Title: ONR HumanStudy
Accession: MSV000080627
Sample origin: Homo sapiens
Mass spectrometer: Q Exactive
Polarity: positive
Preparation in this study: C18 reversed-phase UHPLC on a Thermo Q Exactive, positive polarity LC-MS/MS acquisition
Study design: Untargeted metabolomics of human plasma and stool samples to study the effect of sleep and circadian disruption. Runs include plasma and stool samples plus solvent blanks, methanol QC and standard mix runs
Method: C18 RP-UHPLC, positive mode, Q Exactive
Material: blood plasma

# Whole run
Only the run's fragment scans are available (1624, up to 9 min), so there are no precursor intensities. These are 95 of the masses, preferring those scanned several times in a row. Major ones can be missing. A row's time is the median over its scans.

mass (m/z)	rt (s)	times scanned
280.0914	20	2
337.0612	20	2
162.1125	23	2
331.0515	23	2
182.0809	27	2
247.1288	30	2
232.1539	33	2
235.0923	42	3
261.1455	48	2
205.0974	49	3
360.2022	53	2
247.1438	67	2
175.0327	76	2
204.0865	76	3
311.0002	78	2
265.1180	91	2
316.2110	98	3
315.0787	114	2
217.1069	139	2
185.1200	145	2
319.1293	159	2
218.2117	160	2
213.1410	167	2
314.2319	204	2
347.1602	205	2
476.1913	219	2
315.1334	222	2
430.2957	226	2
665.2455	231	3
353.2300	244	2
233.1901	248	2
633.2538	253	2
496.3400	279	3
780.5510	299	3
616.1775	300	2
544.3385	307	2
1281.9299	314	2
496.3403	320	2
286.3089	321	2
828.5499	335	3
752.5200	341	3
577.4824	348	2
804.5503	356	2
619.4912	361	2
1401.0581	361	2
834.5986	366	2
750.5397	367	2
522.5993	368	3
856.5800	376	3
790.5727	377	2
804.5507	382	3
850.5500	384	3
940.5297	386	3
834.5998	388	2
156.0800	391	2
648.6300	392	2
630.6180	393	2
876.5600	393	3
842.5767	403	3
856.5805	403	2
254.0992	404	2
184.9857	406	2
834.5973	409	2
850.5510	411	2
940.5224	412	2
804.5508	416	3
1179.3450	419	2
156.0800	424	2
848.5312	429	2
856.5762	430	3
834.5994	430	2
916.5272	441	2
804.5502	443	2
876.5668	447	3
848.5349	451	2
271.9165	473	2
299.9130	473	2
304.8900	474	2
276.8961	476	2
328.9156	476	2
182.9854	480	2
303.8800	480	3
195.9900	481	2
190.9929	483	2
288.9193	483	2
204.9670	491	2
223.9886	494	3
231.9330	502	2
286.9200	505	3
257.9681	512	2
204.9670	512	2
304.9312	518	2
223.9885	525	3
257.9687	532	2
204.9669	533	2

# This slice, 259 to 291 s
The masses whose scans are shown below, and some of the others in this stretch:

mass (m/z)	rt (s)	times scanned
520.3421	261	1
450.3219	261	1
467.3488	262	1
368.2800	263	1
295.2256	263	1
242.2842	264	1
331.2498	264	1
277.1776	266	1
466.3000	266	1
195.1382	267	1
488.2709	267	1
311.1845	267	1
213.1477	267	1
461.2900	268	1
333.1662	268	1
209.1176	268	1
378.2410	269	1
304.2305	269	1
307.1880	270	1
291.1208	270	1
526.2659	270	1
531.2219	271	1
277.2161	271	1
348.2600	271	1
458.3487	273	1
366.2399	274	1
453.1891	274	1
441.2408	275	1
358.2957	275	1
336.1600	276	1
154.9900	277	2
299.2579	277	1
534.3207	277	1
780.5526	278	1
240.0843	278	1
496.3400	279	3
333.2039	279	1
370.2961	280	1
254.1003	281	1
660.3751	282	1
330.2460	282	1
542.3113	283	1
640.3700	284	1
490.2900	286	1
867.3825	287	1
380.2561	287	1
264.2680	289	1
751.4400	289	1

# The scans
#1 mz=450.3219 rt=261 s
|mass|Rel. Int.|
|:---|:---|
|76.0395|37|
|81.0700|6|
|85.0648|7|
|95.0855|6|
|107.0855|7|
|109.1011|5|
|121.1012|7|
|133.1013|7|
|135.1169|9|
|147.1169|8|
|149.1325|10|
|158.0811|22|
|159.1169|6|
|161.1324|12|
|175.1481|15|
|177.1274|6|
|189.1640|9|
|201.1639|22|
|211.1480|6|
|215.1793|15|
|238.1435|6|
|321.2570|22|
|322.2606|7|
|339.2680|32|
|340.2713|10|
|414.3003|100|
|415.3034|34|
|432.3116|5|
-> [M+H]+ of Glycoursodeoxycholic acid (C26H43NO5); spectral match. CC(CCC(=O)NCC(=O)O)C1CCC2C3C(O)CC4CC(O)CCC4(C)C3CCC12C. (Steroids and steroid derivatives).
Peak formulas, by exact mass:
  432.3116 C26H42NO4+
  414.3003 C26H40NO3+
  339.2680 C24H35O+
  321.2570 C24H33+
  238.1435 C13H20NO3+
  215.1793 C16H23+
  211.1480 C16H19+
  201.1639 C15H21+
  189.1640 C14H21+
  177.1274 C12H17O+
  175.1481 C13H19+
  161.1324 C12H17+
  159.1169 C12H15+
  158.0811 C7H12NO3+ from *C(C)CCC(=O)NCC(=O)O
  149.1325 C11H17+
  147.1169 C11H15+
  135.1169 C10H15+
  133.1013 C10H13+
  121.1012 C9H13+
  109.1011 C8H13+
  107.0855 C8H11+
  95.0855 C7H11+
  85.0648 C5H9O+
  81.0700 C6H9+
  76.0395 C2H6NO2+

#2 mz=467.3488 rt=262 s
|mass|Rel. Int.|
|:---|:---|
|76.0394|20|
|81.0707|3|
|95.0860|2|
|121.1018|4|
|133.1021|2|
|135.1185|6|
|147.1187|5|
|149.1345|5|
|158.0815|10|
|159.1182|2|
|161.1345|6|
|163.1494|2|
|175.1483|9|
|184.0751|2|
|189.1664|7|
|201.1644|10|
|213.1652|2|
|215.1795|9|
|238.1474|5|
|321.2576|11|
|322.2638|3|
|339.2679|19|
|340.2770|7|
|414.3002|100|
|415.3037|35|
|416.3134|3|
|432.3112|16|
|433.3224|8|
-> Elutes with scan 1, and the two masses fit one molecule, C26H43NO5, as [M+H]+ there and [M+NH4]+ here. [M+NH4]+ of C26H43NO5; probably Glycoursodeoxycholic acid, CC(CCC(=O)NCC(=O)O)C1CCC2C3C(O)CC4CC(O)CCC4(C)C3CCC12C or a near isomer. (p = 0.83). Likely class: Steroids and steroid derivatives.
Peak formulas, by exact mass:
  432.3112 C26H42NO4+
  414.3002 C26H40NO3+
  339.2679 C24H35O+
  321.2576 C24H33+
  215.1795 C16H23+
  201.1644 C15H21+
  175.1483 C13H19+
  158.0815 C7H12NO3+
  121.1018 C9H13+
  76.0394 C2H6NO2+

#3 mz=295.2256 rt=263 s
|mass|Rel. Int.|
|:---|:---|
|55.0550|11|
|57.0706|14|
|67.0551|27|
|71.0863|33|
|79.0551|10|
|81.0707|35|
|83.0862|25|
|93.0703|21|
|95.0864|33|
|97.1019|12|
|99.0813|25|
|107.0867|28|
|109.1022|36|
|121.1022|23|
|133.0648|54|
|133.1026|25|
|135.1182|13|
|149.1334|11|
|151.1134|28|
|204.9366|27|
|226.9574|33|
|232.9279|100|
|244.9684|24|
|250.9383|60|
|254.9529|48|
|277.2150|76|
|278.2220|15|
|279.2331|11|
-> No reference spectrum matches. No formula scored well. Precursor loses H2O to 277.2150. By mass alone: 99.0813 C6H11O+, 97.1019 C7H13+, 95.0864 C7H11+, 93.0703 C7H9+, 83.0862 C6H11+, 81.0707 C6H9+, 79.0551 C6H7+, 71.0863 C5H11+, 67.0551 C5H7+, 57.0706 C4H9+, 55.0550 C4H7+.

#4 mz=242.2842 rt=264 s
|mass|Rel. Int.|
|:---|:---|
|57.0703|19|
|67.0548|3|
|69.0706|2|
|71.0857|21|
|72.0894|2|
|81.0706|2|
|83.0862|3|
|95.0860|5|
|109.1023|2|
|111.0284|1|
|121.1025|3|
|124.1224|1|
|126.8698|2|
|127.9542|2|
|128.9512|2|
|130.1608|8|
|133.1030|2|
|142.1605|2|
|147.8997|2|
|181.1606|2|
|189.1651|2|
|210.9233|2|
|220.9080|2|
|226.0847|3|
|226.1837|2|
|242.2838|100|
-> Ion formula C16H36N+; adduct and structure open. (p = 0.97). Likely class: Organonitrogen compounds. A better scan would help confirm this.
Peak formulas, by exact mass:
  242.2838 precursor
  83.0862 C6H11+
  71.0857 C5H11+
  69.0706 C5H9+
  57.0703 C4H9+

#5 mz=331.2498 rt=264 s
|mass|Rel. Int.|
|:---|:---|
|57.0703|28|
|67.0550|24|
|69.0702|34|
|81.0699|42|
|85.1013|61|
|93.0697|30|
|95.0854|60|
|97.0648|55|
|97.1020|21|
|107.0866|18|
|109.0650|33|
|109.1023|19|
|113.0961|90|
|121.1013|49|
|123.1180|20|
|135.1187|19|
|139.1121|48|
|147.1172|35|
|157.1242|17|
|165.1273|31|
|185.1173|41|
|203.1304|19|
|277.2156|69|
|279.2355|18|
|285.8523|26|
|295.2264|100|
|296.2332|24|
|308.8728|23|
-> Likely formula C18H34O5 ([M+H]+, ion C18H35O5+). (p = 0.95).
Peak formulas, by exact mass:
  295.2264 C18H31O3+
  277.2156 C18H29O2+
  185.1173 C10H17O3+
  165.1273 C11H17O+
  147.1172 C11H15+
  139.1121 C9H15O+
  121.1013 C9H13+
  113.0961 C7H13O+
  109.0650 C7H9O+
  97.1020 C7H13+
  97.0648 C6H9O+
  95.0854 C7H11+
  93.0697 C7H9+
  85.1013 C6H13+
  81.0699 C6H9+
  69.0702 C5H9+
  67.0550 C5H7+
  57.0703 C4H9+

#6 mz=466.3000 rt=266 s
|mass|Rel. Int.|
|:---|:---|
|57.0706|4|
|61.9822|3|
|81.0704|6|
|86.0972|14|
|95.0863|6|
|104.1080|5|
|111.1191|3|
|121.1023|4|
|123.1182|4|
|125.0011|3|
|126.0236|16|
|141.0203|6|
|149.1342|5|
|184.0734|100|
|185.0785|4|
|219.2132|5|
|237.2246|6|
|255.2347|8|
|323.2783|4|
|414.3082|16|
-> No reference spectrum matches. No formula scored well. By mass alone: 95.0863 C7H11+, 86.0972 C5H12N+, 81.0704 C6H9+.

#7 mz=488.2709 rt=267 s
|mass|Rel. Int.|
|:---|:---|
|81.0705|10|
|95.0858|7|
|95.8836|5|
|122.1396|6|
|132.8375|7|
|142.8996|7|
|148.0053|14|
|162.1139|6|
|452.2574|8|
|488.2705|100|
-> Best ion formula, uncertain: C33H34N3O+. A better scan would help confirm this.

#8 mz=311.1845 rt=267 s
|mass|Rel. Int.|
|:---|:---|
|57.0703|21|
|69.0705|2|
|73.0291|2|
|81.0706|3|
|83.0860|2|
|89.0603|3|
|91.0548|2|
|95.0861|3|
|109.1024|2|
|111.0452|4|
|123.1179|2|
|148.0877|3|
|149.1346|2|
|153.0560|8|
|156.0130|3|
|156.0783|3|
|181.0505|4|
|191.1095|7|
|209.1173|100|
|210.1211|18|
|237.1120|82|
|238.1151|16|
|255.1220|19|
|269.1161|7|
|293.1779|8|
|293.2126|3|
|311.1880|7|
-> Likely formula C17H26O5 ([M+H]+, ion C17H27O5+). (p = 0.80).
Peak formulas, by exact mass:
  311.1880 precursor
  255.1220 C13H19O5+
  237.1120 C13H17O4+
  209.1173 C12H17O3+
  57.0703 C4H9+

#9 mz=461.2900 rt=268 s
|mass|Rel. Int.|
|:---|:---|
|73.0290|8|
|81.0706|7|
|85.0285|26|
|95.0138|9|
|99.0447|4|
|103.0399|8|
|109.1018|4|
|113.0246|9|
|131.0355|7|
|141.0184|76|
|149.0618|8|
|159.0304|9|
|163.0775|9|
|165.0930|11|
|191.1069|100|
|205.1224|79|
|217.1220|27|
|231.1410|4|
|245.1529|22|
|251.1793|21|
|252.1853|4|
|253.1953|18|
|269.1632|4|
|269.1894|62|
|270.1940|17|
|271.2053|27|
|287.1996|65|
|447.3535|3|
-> Likely formula C27H40O6 ([M+H]+, ion C27H41O6+). (p = 0.81). Likely class: Steroids and steroid derivatives. A better scan would help confirm this.
Peak formulas, by exact mass:
  287.1996 C19H27O2+
  271.2053 C19H27O+
  269.1894 C19H25O+
  253.1953 C19H25+
  251.1793 C19H23+
  245.1529 C16H21O2+
  217.1220 C14H17O2+
  205.1224 C13H17O2+
  191.1069 C12H15O2+
  141.0184 C6H5O4+
  109.1018 C8H13+
  103.0399 C4H7O3+
  95.0138 C5H3O2+
  85.0285 C4H5O2+
  81.0706 C6H9+
  73.0290 C3H5O2+

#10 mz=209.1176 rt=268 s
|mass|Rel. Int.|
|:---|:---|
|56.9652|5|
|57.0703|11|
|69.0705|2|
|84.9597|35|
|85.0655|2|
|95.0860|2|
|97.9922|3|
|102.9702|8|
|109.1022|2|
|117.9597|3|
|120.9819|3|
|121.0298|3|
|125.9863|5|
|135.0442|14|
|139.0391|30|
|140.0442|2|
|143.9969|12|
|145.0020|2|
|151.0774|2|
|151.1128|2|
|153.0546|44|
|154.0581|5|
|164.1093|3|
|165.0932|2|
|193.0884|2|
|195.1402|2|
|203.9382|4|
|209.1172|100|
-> Best ion formula, uncertain: C12H17O3+. Possibly formed in the source. (p = 0.75).
Peak formulas, by exact mass:
  209.1172 precursor
  153.0546 C8H9O3+
  139.0391 C7H7O3+
  135.0442 C8H7O2+
  85.0655 C5H9O+
  69.0705 C5H9+
  57.0703 C4H9+

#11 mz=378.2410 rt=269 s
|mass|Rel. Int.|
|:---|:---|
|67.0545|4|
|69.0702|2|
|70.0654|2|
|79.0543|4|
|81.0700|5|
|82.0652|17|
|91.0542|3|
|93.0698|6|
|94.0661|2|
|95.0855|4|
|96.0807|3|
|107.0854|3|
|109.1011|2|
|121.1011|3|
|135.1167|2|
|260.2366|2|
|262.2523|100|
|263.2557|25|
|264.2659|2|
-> Ion formula C18H37NO5P+; adduct and structure open.

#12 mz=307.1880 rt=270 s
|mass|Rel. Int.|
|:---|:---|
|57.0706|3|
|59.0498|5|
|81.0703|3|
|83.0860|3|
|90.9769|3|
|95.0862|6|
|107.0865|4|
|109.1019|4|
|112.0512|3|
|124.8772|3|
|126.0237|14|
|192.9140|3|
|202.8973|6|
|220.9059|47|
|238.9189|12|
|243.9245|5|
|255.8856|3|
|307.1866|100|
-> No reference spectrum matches. No formula scored well. By mass alone: 109.1019 C8H13+, 107.0865 C8H11+, 95.0862 C7H11+, 83.0860 C6H11+, 81.0703 C6H9+, 59.0498 C3H7O+, 57.0706 C4H9+.

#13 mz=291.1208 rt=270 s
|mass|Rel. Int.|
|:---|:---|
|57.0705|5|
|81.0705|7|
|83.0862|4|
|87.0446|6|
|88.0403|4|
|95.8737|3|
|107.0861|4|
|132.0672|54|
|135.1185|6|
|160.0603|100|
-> Ion formula C14H20NaO5+; adduct and structure open. This ion alone may not settle the call. Much of the strong signal is not assigned to this ion.

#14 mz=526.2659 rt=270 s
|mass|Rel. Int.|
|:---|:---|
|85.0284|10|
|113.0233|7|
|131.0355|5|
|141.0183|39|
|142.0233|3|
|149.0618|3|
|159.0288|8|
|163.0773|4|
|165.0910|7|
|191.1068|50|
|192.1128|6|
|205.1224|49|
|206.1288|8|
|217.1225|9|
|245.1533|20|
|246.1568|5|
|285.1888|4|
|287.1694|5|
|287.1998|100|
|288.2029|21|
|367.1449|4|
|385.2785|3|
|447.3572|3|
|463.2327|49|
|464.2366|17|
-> Likely formula C26H36O10 ([M+NH4]+, ion C26H40NO10+). (p = 0.88).
Peak formulas, by exact mass:
  463.2327 C25H35O8+
  287.1998 C19H27O2+
  245.1533 C16H21O2+
  217.1225 C14H17O2+
  205.1224 C13H17O2+
  191.1068 C12H15O2+
  165.0910 C10H13O2+
  159.0288 C6H7O5+
  141.0183 C6H5O4+
  113.0233 C5H5O3+
  85.0284 C4H5O2+

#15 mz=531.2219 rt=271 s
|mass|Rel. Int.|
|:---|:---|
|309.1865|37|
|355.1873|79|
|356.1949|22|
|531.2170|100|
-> Appears at about the same time as scan 14, and the two masses fit one molecule, C26H36O10, as [M+NH4]+ there and [M+Na]+ here. The ion is then C26H36NaO10+.
Peak formulas, by exact mass:
  531.2170 precursor
  356.1949 C20H29NaO4+•
  355.1873 C20H28NaO4+
  309.1865 C21H25O2+

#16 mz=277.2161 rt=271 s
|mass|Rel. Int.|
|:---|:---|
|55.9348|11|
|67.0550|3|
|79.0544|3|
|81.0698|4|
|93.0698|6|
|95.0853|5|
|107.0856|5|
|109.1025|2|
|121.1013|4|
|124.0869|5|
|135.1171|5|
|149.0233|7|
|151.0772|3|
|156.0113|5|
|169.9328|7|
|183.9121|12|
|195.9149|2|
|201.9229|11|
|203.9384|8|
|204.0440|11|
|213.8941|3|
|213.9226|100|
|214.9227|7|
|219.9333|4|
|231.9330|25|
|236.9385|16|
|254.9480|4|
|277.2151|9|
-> Best ion formula, uncertain: C18H29O2+. Much of the strong signal is not assigned to this ion.

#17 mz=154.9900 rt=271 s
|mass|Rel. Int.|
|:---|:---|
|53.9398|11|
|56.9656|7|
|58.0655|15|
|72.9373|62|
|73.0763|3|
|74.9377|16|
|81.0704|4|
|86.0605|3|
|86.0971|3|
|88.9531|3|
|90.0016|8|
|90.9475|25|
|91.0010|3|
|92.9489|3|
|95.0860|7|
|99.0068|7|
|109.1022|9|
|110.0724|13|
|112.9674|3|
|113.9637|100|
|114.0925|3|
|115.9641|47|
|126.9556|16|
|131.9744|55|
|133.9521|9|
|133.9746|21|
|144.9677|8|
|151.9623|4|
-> Likely inorganic or metal-containing ion. (p = 0.80)

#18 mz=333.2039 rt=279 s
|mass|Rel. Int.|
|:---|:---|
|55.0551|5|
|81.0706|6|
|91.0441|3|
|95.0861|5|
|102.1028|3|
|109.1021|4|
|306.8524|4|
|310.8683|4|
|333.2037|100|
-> Ion formula C18H30NaO4+; adduct and structure open. This ion alone may not settle the call. (p = 0.97).
Peak formulas, by exact mass:
  333.2037 precursor
  109.1021 C8H13+
  95.0861 C7H11+
  81.0706 C6H9+
  55.0551 C4H7+

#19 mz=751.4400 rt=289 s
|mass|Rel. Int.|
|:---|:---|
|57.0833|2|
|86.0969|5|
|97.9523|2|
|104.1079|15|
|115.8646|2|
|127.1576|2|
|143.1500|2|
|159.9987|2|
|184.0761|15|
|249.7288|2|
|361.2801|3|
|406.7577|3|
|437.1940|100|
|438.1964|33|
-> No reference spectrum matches. No formula scored well. By mass alone: 104.1079 C5H14NO+, 86.0969 C5H12N+. Often a marker: 104.1079 (choline); isomers are possible.

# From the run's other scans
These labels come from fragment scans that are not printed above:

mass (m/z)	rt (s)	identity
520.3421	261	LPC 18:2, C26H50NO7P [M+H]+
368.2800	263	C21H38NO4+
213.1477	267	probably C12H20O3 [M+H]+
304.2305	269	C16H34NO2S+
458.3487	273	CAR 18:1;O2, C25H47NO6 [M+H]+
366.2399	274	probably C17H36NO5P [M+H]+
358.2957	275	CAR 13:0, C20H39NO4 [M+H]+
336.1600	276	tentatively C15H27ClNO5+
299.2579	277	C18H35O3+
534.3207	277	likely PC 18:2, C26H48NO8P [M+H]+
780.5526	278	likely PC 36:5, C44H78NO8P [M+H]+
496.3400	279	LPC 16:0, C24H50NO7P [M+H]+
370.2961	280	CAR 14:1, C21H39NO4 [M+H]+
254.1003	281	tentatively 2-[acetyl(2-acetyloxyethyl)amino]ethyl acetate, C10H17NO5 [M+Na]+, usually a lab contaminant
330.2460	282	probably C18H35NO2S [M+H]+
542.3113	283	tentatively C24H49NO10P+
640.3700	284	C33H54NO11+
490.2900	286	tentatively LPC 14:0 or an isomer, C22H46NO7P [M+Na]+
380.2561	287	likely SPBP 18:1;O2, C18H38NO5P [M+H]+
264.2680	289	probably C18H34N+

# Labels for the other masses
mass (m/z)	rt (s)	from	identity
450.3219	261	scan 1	putatively Glycoursodeoxycholic acid, C26H43NO5 [M+H]+
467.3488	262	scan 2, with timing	probably [M+NH4]+ of the molecule that gives 450.3219 (putatively Glycoursodeoxycholic acid)
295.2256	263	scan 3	no label
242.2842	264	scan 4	probably C16H36N+
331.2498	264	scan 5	probably C18H34O5 [M+H]+
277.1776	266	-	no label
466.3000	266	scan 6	no label
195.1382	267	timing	probably [M+H-H2O]+ of the molecule that gives 213.1477 (C12H20O3)
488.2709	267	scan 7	tentatively C33H34N3O+
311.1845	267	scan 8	probably C17H26O5 [M+H]+
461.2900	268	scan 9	probably C27H40O6 [M+H]+
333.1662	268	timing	probably [M+Na]+ of the molecule that gives 311.1845 (C17H26O5)
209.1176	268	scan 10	tentatively C12H17O3+
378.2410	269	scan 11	probably C18H37NO5P+
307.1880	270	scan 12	no label
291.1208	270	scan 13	probably C14H20NaO5+ (the spectrum may be mixed)
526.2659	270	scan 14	probably C26H36O10 [M+NH4]+
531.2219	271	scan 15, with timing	probably [M+Na]+ of the molecule that gives 526.2659 (C26H36O10)
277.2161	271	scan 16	tentatively C18H29O2+ (the spectrum may be mixed)
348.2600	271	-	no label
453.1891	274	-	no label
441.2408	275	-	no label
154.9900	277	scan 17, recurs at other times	probably an inorganic or metal-containing ion (perhaps background, or a peak's tail)
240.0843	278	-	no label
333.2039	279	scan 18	probably C18H30NaO4+
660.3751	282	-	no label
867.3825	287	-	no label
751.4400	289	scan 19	no label

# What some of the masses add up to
- At 261 s, 2 masses probably come from one molecule, putatively Glycoursodeoxycholic acid (C26H43NO5): 450.3219 [M+H]+ and 467.3488 [M+NH4]+.
- At 267 s, 2 masses probably come from one molecule, C17H26O5: 311.1845 [M+H]+ and 333.1662 [M+Na]+.
- At 267 s, 2 masses probably come from one molecule, C12H20O3: 213.1477 [M+H]+ and 195.1382 [M+H-H2O]+.
- At 270 s, 2 masses probably come from one molecule, C26H36O10: 526.2659 [M+NH4]+ and 531.2219 [M+Na]+.